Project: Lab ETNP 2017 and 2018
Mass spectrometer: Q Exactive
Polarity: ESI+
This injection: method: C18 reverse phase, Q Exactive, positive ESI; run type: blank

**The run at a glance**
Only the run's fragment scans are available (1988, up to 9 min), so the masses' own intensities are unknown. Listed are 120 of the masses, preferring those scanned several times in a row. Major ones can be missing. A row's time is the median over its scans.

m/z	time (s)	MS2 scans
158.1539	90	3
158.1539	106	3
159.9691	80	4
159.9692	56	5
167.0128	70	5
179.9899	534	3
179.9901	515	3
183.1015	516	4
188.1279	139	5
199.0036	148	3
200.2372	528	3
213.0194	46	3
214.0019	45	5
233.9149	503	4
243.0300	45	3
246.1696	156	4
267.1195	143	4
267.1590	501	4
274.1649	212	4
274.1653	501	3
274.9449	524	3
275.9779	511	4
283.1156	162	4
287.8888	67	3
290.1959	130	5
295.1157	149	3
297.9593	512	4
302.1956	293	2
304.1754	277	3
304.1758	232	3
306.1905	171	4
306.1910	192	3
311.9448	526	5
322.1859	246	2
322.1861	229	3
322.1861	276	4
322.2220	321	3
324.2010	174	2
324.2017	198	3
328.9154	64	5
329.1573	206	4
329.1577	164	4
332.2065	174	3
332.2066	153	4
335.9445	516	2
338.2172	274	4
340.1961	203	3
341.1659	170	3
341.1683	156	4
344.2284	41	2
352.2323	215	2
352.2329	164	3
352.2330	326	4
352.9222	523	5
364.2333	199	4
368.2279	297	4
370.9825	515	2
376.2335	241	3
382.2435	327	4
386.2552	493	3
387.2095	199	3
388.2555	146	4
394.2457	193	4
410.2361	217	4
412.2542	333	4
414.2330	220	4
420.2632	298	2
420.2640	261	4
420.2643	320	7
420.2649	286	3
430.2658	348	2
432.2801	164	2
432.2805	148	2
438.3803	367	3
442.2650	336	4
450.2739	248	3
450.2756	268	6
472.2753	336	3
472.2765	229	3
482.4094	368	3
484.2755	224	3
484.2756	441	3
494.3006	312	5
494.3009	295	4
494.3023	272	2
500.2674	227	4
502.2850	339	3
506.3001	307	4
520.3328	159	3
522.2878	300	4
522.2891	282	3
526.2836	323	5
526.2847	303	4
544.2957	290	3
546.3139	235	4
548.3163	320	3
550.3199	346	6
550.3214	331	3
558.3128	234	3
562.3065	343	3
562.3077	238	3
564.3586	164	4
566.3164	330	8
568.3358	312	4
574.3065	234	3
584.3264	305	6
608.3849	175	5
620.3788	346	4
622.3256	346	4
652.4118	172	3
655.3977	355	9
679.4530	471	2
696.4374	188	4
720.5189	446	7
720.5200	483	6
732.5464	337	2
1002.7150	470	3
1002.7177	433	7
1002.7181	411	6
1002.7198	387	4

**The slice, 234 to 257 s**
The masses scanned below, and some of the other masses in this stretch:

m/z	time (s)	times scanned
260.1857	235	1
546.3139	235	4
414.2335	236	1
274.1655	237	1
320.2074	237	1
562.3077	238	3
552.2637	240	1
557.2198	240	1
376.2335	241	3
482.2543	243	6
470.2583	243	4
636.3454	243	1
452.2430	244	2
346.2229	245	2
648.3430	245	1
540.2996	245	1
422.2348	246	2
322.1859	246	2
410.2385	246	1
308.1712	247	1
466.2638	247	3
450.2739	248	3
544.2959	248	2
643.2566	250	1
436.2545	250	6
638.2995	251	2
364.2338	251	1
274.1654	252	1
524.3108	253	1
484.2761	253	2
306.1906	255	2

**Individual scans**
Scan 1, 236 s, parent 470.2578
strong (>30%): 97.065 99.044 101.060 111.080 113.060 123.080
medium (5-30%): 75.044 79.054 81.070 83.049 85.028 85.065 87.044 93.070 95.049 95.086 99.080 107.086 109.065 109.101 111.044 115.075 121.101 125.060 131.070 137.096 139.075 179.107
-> Best ion formula, uncertain: C20H40NO11+. This ion alone may not settle the call.
Annotated peaks:
- 75.044: C3H7O2+
- 79.054: C6H7+
- 81.070: C6H9+
- 83.049: C5H7O+
- 85.028: C4H5O2+
- 85.065: C5H9O+
- 87.044: C4H7O2+
- 93.070: C7H9+
- 95.049: C6H7O+
- 95.086: C7H11+
- 97.065: C6H9O+
- 99.044: C5H7O2+
- 99.080: C6H11O+
- 101.060: C5H9O2+
- 107.086: C8H11+
- 109.065: C7H9O+
- 109.101: C8H13+
- 111.044: C6H7O2+
- 111.080: C7H11O+
- 113.060: C6H9O2+
- 115.075: C6H11O2+
- 179.107: C11H15O2+

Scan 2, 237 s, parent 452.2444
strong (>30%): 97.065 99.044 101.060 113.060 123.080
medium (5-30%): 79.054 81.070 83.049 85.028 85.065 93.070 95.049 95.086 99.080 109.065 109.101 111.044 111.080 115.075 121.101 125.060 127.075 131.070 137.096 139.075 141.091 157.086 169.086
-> By mass alone: 157.086 C8H13O3+, 115.075 C6H11O2+, 113.060 C6H9O2+, 111.080 C7H11O+, 111.044 C6H7O2+, 109.101 C8H13+, 109.065 C7H9O+, 101.060 C5H9O2+, 99.080 C6H11O+, 99.044 C5H7O2+, 97.065 C6H9O+, 95.086 C7H11+, 95.049 C6H7O+, 93.070 C7H9+, 85.065 C5H9O+, 85.028 C4H5O2+, 83.049 C5H7O+, 81.070 C6H9+, 79.054 C6H7+. Candidate ion formulas, none certain: C27H34NO5+ 0.33.

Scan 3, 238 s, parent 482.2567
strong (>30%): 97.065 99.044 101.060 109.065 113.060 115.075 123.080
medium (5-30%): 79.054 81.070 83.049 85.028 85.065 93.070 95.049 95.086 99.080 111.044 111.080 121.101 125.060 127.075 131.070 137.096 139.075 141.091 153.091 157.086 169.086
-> Candidate ion formulas, none certain: C25H40NO6S+ 0.83. Under C25H40NO6S+: peaks explained: 157.086 C8H13O3+, 115.075 C6H11O2+, 113.060 C6H9O2+, 111.080 C7H11O+, 111.044 C6H7O2+, 109.065 C7H9O+, 101.060 C5H9O2+, 99.080 C6H11O+, 99.044 C5H7O2+, 97.065 C6H9O+, 95.086 C7H11+, 95.049 C6H7O+, 93.070 C7H9+, 85.065 C5H9O+, 85.028 C4H5O2+, 83.049 C5H7O+, 81.070 C6H9+, 79.054 C6H7+.

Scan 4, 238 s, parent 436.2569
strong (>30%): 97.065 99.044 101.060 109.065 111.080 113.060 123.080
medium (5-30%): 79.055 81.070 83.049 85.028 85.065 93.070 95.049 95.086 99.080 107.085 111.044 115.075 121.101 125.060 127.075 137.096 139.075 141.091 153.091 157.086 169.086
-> C20H38NO9+; most likely C20H34O9 as [M+NH4]+. No structure assigned.
Annotated peaks:
- 79.055: C6H7+
- 81.070: C6H9+
- 83.049: C5H7O+
- 85.028: C4H5O2+
- 85.065: C5H9O+
- 93.070: C7H9+
- 95.049: C6H7O+
- 95.086: C7H11+
- 97.065: C6H9O+
- 99.044: C5H7O2+
- 99.080: C6H11O+
- 101.060: C5H9O2+
- 107.085: C8H11+
- 109.065: C7H9O+
- 111.044: C6H7O2+
- 111.080: C7H11O+
- 113.060: C6H9O2+
- 115.075: C6H11O2+
- 157.086: C8H13O3+

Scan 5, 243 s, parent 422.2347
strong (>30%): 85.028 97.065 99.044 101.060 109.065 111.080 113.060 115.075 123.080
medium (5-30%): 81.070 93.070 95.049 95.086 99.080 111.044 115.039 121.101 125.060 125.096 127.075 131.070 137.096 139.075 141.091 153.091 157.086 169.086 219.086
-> By mass alone: 157.086 C8H13O3+, 115.075 C6H11O2+, 115.039 C5H7O3+, 113.060 C6H9O2+, 111.080 C7H11O+, 111.044 C6H7O2+, 109.065 C7H9O+, 101.060 C5H9O2+, 99.080 C6H11O+, 99.044 C5H7O2+, 97.065 C6H9O+, 95.086 C7H11+, 95.049 C6H7O+, 93.070 C7H9+, 85.028 C4H5O2+, 81.070 C6H9+. Candidate ion formulas, none certain: C23H36NO4S+ 0.12.

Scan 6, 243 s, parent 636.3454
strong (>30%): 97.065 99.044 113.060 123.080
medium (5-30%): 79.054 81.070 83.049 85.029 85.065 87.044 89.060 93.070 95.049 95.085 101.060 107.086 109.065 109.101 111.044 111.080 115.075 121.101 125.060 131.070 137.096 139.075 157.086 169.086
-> By mass alone: 157.086 C8H13O3+, 115.075 C6H11O2+, 113.060 C6H9O2+, 111.080 C7H11O+, 111.044 C6H7O2+, 109.101 C8H13+, 109.065 C7H9O+, 107.086 C8H11+, 101.060 C5H9O2+, 99.044 C5H7O2+, 97.065 C6H9O+, 95.085 C7H11+, 95.049 C6H7O+, 93.070 C7H9+, 89.060 C4H9O2+, 87.044 C4H7O2+, 85.065 C5H9O+, 85.029 C4H5O2+, 83.049 C5H7O+, 81.070 C6H9+, 79.054 C6H7+. Candidate ion formulas, none certain: C37H51NO6P+ 0.11.

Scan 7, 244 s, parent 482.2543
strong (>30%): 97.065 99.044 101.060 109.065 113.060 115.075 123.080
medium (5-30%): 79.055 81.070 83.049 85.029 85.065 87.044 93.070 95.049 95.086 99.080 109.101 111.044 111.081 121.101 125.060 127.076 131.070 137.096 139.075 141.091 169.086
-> Candidate ion formulas, none certain: C28H36NO6+ 0.82. Under C28H36NO6+: fragment formulas: 115.075 C6H11O2+, 113.060 C6H9O2+, 111.081 C7H11O+, 111.044 C6H7O2+, 109.101 C8H13+, 109.065 C7H9O+, 101.060 C5H9O2+, 99.080 C6H11O+, 99.044 C5H7O2+, 97.065 C6H9O+, 95.086 C7H11+, 95.049 C6H7O+, 93.070 C7H9+, 87.044 C4H7O2+, 85.065 C5H9O+, 85.029 C4H5O2+, 83.049 C5H7O+, 81.070 C6H9+, 79.055 C6H7+.

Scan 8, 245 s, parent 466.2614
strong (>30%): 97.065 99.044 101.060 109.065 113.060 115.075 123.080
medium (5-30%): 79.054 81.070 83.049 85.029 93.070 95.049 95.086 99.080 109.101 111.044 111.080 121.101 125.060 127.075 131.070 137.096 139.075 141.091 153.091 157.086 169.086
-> Candidate ion formulas, none certain: C25H40NO5S+ 0.58. Under C25H40NO5S+: peaks explained: 157.086 C8H13O3+, 115.075 C6H11O2+, 113.060 C6H9O2+, 111.080 C7H11O+, 111.044 C6H7O2+, 109.101 C8H13+, 109.065 C7H9O+, 101.060 C5H9O2+, 99.080 C6H11O+, 99.044 C5H7O2+, 97.065 C6H9O+, 95.086 C7H11+, 95.049 C6H7O+, 93.070 C7H9+, 85.029 C4H5O2+, 83.049 C5H7O+, 81.070 C6H9+, 79.054 C6H7+.

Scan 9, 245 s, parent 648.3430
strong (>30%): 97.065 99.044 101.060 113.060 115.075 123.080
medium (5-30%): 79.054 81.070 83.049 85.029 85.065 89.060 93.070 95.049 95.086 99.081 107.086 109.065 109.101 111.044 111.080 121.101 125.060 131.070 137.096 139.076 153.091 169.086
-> By mass alone: 115.075 C6H11O2+, 113.060 C6H9O2+, 111.080 C7H11O+, 111.044 C6H7O2+, 109.101 C8H13+, 109.065 C7H9O+, 107.086 C8H11+, 101.060 C5H9O2+, 99.081 C6H11O+, 99.044 C5H7O2+, 97.065 C6H9O+, 95.086 C7H11+, 95.049 C6H7O+, 93.070 C7H9+, 89.060 C4H9O2+, 85.065 C5H9O+, 85.029 C4H5O2+, 83.049 C5H7O+, 81.070 C6H9+, 79.054 C6H7+. Candidate ion formulas, none certain: C27H54NO16+ 0.39.

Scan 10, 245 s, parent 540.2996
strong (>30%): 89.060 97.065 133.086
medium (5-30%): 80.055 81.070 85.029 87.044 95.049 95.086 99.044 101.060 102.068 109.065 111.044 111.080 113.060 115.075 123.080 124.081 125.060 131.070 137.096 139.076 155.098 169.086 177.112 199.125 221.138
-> C24H46NO12+; most likely C24H42O12 as [M+NH4]+. No structure assigned.
Annotated peaks:
- 81.070: C6H9+
- 85.029: C4H5O2+
- 87.044: C4H7O2+
- 89.060: C4H9O2+
- 95.049: C6H7O+
- 95.086: C7H11+
- 97.065: C6H9O+
- 99.044: C5H7O2+
- 101.060: C5H9O2+
- 109.065: C7H9O+
- 111.044: C6H7O2+
- 111.080: C7H11O+
- 113.060: C6H9O2+
- 115.075: C6H11O2+
- 133.086: C6H13O3+
- 177.112: C8H17O4+
- 221.138: C10H21O5+

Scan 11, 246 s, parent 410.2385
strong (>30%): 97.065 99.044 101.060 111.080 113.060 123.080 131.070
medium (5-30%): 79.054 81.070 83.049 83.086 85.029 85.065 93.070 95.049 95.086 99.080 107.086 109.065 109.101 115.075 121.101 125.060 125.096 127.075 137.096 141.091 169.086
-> C18H36NO9+; most likely C18H32O9 as [M+NH4]+. No structure assigned.
Annotated peaks:
- 79.054: C6H7+
- 81.070: C6H9+
- 83.049: C5H7O+
- 83.086: C6H11+
- 85.029: C4H5O2+
- 85.065: C5H9O+
- 93.070: C7H9+
- 95.049: C6H7O+
- 95.086: C7H11+
- 97.065: C6H9O+
- 99.044: C5H7O2+
- 99.080: C6H11O+
- 101.060: C5H9O2+
- 107.086: C8H11+
- 109.065: C7H9O+
- 109.101: C8H13+
- 111.080: C7H11O+
- 113.060: C6H9O2+
- 115.075: C6H11O2+

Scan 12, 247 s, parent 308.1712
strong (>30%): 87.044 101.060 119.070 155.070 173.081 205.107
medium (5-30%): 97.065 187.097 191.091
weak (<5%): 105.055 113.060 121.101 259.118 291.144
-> [M+NH4]+ of C13H22O7; best candidate, uncertain: COC(=O)CC(C)OC(=O)CC(C)OC(=O)CC(C)O. Class: Carboxylic acids and derivatives.
Annotated peaks:
- 87.044: C4H7O2+
- 97.065: C6H9O+
- 101.060: C5H9O2+
- 105.055: C4H9O3+
- 113.060: C6H9O2+ (loss of C7H17NO5)
- 119.070: C5H11O3+ (loss of C8H15NO4)
- 155.070: C8H11O3+
- 173.081: C8H13O4+ (loss of C5H13NO3)
- 187.097: C9H15O4+ (loss of C4H11NO3)
- 191.091: C8H15O5+ (loss of C5H11NO2)
- 205.107: C9H17O5+ (loss of C4H9NO2)
- 259.118: C12H19O6+
- 291.144: C13H23O7+ (loss of NH3)
Structure candidates for C13H22O7 [M+NH4]+, most likely first:
- COC(=O)CC(C)OC(=O)CC(C)OC(=O)CC(C)O, p=0.51
- something else, p=0.49

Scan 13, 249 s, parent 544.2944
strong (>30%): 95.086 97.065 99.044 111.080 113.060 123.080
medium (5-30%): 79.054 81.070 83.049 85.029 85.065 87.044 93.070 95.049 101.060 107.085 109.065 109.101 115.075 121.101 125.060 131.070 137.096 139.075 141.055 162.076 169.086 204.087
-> Candidate ion formulas, none certain: C27H46NO8S+ 0.56; C23H46NO13+ 0.08. Under C27H46NO8S+: fragment formulas: 204.087 C8H14NO5+, 162.076 C6H12NO4+, 141.055 C7H9O3+, 115.075 C6H11O2+, 113.060 C6H9O2+, 111.080 C7H11O+, 109.101 C8H13+, 109.065 C7H9O+, 107.085 C8H11+, 101.060 C5H9O2+, 99.044 C5H7O2+, 97.065 C6H9O+, 95.086 C7H11+, 95.049 C6H7O+, 93.070 C7H9+, 87.044 C4H7O2+, 85.065 C5H9O+, 85.029 C4H5O2+, 83.049 C5H7O+, 81.070 C6H9+, 79.054 C6H7+.

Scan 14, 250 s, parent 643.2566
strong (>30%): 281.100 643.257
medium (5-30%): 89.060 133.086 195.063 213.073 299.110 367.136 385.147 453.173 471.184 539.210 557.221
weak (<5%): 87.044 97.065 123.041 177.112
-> Likely CC(O)CC(=O)OC(C)CC(=O)OC(C)CC(=O)OC(C)CC(=O)OC(C)CC(=O)OC(C)CC(=O)OC(C)CC(=O)O (C28H44O15, [M+Na]+). Class: Carboxylic acids and derivatives.
Annotated peaks:
- 87.044: C4H7O2+
- 89.060: C4H9O2+
- 97.065: C6H9O+
- 123.041: C5H8NaO2+
- 133.086: C6H13O3+ from *C(C)OC(=O)CC(C)O
- 177.112: C8H17O4+
- 195.063: C8H12NaO4+
- 213.073: C8H14NaO5+
- 281.100: C12H18NaO6+
- 299.110: C12H20NaO7+
- 367.136: C16H24NaO8+
- 385.147: C16H26NaO9+
- 453.173: C20H30NaO10+ (loss of C8H14O5)
- 471.184: C20H32NaO11+ (loss of C8H12O4)
- 539.210: C24H36NaO12+ (loss of C4H8O3)
- 643.257: C28H44NaO15+ (precursor)
Structure candidates for C28H44O15 [M+Na]+, most likely first:
- CC(O)CC(=O)OC(C)CC(=O)OC(C)CC(=O)OC(C)CC(=O)OC(C)CC(=O)OC(C)CC(=O)OC(C)CC(=O)O, p=0.78
- something else, p=0.22

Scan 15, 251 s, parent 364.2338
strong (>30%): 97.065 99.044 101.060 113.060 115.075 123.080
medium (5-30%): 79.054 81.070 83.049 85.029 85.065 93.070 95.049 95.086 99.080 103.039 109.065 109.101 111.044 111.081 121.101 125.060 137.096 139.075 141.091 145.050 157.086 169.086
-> C17H34NO7+; most likely C17H30O7 as [M+NH4]+. No structure assigned.
Annotated peaks:
- 79.054: C6H7+
- 81.070: C6H9+
- 83.049: C5H7O+
- 85.029: C4H5O2+
- 85.065: C5H9O+
- 93.070: C7H9+
- 95.049: C6H7O+
- 95.086: C7H11+
- 97.065: C6H9O+
- 99.044: C5H7O2+
- 99.080: C6H11O+
- 101.060: C5H9O2+
- 103.039: C4H7O3+
- 109.065: C7H9O+
- 109.101: C8H13+
- 111.044: C6H7O2+
- 111.081: C7H11O+
- 113.060: C6H9O2+
- 115.075: C6H11O2+
- 145.050: C6H9O4+
- 157.086: C8H13O3+

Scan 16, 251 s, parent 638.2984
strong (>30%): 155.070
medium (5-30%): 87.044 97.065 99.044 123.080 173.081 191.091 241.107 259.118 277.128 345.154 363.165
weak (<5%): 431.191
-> Comes out with scan 14, and together they fit one molecule, C28H44O15, as [M+Na]+ there and [M+NH4]+ here. So this ion is probably C28H48NO15+.
Annotated peaks:
- 87.044: C4H7O2+
- 97.065: C6H9O+
- 99.044: C5H7O2+
- 155.070: C8H11O3+
- 173.081: C8H13O4+
- 191.091: C8H15O5+
- 241.107: C12H17O5+
- 259.118: C12H19O6+
- 277.128: C12H21O7+
- 345.154: C16H25O8+
- 363.165: C16H27O9+
- 431.191: C20H31O10+
Structure candidates for C28H44O15 [M+NH4]+, most likely first:
- CC(O)CC(=O)OC(C)CC(=O)OC(C)CC(=O)OC(C)CC(=O)OC(C)CC(=O)OC(C)CC(=O)OC(C)CC(=O)O, p=0.57
- something else, p=0.43

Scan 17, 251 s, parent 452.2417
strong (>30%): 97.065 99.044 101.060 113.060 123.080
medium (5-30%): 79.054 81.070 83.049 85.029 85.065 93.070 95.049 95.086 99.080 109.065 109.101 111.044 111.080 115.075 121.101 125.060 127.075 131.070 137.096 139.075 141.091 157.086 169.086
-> By mass alone: 157.086 C8H13O3+, 115.075 C6H11O2+, 113.060 C6H9O2+, 111.080 C7H11O+, 111.044 C6H7O2+, 109.101 C8H13+, 109.065 C7H9O+, 101.060 C5H9O2+, 99.080 C6H11O+, 99.044 C5H7O2+, 97.065 C6H9O+, 95.086 C7H11+, 95.049 C6H7O+, 93.070 C7H9+, 85.065 C5H9O+, 85.029 C4H5O2+, 83.049 C5H7O+, 81.070 C6H9+, 79.054 C6H7+. Candidate ion formulas, none certain: C20H39NO8P+ 0.15; C27H34NO5+ 0.13.

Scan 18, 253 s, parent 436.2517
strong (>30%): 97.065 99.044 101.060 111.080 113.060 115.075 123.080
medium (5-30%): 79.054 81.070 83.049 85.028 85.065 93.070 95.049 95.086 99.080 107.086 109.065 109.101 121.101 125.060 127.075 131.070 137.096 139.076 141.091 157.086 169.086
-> C20H38NO9+; most likely C20H34O9 as [M+NH4]+. No structure assigned.
Annotated peaks:
- 79.054: C6H7+
- 81.070: C6H9+
- 83.049: C5H7O+
- 85.028: C4H5O2+
- 85.065: C5H9O+
- 93.070: C7H9+
- 95.049: C6H7O+
- 95.086: C7H11+
- 97.065: C6H9O+
- 99.044: C5H7O2+
- 99.080: C6H11O+
- 101.060: C5H9O2+
- 107.086: C8H11+
- 109.065: C7H9O+
- 109.101: C8H13+
- 111.080: C7H11O+
- 113.060: C6H9O2+
- 115.075: C6H11O2+
- 157.086: C8H13O3+

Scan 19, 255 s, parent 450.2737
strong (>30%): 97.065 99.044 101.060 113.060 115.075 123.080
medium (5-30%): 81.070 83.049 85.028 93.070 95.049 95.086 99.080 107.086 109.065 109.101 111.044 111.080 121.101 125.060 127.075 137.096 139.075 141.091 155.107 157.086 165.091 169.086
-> By mass alone: 157.086 C8H13O3+, 155.107 C9H15O2+, 115.075 C6H11O2+, 113.060 C6H9O2+, 111.080 C7H11O+, 111.044 C6H7O2+, 109.101 C8H13+, 109.065 C7H9O+, 107.086 C8H11+, 101.060 C5H9O2+, 99.080 C6H11O+, 99.044 C5H7O2+, 97.065 C6H9O+, 95.086 C7H11+, 95.049 C6H7O+, 93.070 C7H9+, 85.028 C4H5O2+, 83.049 C5H7O+, 81.070 C6H9+.

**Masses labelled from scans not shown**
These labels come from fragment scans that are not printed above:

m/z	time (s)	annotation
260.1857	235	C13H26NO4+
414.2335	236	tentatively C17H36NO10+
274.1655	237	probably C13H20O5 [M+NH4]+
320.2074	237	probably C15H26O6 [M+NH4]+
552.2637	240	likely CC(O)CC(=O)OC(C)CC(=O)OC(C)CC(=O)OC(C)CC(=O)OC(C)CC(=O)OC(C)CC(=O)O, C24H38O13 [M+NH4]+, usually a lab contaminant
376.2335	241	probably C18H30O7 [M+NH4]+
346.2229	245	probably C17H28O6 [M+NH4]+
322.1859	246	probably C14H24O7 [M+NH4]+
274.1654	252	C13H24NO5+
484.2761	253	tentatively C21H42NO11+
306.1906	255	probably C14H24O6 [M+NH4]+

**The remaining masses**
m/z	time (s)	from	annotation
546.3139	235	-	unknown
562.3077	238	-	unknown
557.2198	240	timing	probably [M+Na]+ of the molecule that gives 552.2637 (C24H38O13), usually a lab contaminant
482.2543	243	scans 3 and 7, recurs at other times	unknown (perhaps background, or a peak's tail)
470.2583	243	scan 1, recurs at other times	tentatively C20H40NO11+ (perhaps background, or a peak's tail)
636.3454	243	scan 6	unknown
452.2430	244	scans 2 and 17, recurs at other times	unknown (perhaps background, or a peak's tail)
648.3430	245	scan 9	unknown
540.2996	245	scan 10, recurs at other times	probably C24H42O12 [M+NH4]+ (perhaps background, or a peak's tail)
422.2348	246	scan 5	unknown
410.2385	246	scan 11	probably C18H32O9 [M+NH4]+
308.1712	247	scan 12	tentatively COC(=O)CC(C)OC(=O)CC(C)OC(=O)CC(C)O, C13H22O7 [M+NH4]+
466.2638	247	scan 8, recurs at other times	unknown (perhaps background, or a peak's tail)
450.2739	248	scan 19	unknown
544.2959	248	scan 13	unknown
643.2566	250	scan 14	likely CC(O)CC(=O)OC(C)CC(=O)OC(C)CC(=O)OC(C)CC(=O)OC(C)CC(=O)OC(C)CC(=O)OC(C)CC(=O)O, C28H44O15 [M+Na]+, usually a lab contaminant
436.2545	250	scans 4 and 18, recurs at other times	probably C20H34O9 [M+NH4]+ (perhaps background, or a peak's tail)
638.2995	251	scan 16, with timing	probably [M+NH4]+ of the molecule that gives 643.2566 (C28H44O15), usually a lab contaminant
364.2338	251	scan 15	probably C17H30O7 [M+NH4]+
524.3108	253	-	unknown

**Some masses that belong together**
- At 240 s, 2 masses probably come from one molecule, likely CC(O)CC(=O)OC(C)CC(=O)OC(C)CC(=O)OC(C)CC(=O)OC(C)CC(=O)OC(C)CC(=O)O (C24H38O13), usually a lab contaminant: 552.2637 [M+NH4]+ and 557.2198 [M+Na]+.
- At 250 s, 2 masses probably come from one molecule, likely CC(O)CC(=O)OC(C)CC(=O)OC(C)CC(=O)OC(C)CC(=O)OC(C)CC(=O)OC(C)CC(=O)OC(C)CC(=O)O (C28H44O15), usually a lab contaminant: 643.2566 [M+Na]+ and 638.2995 [M+NH4]+.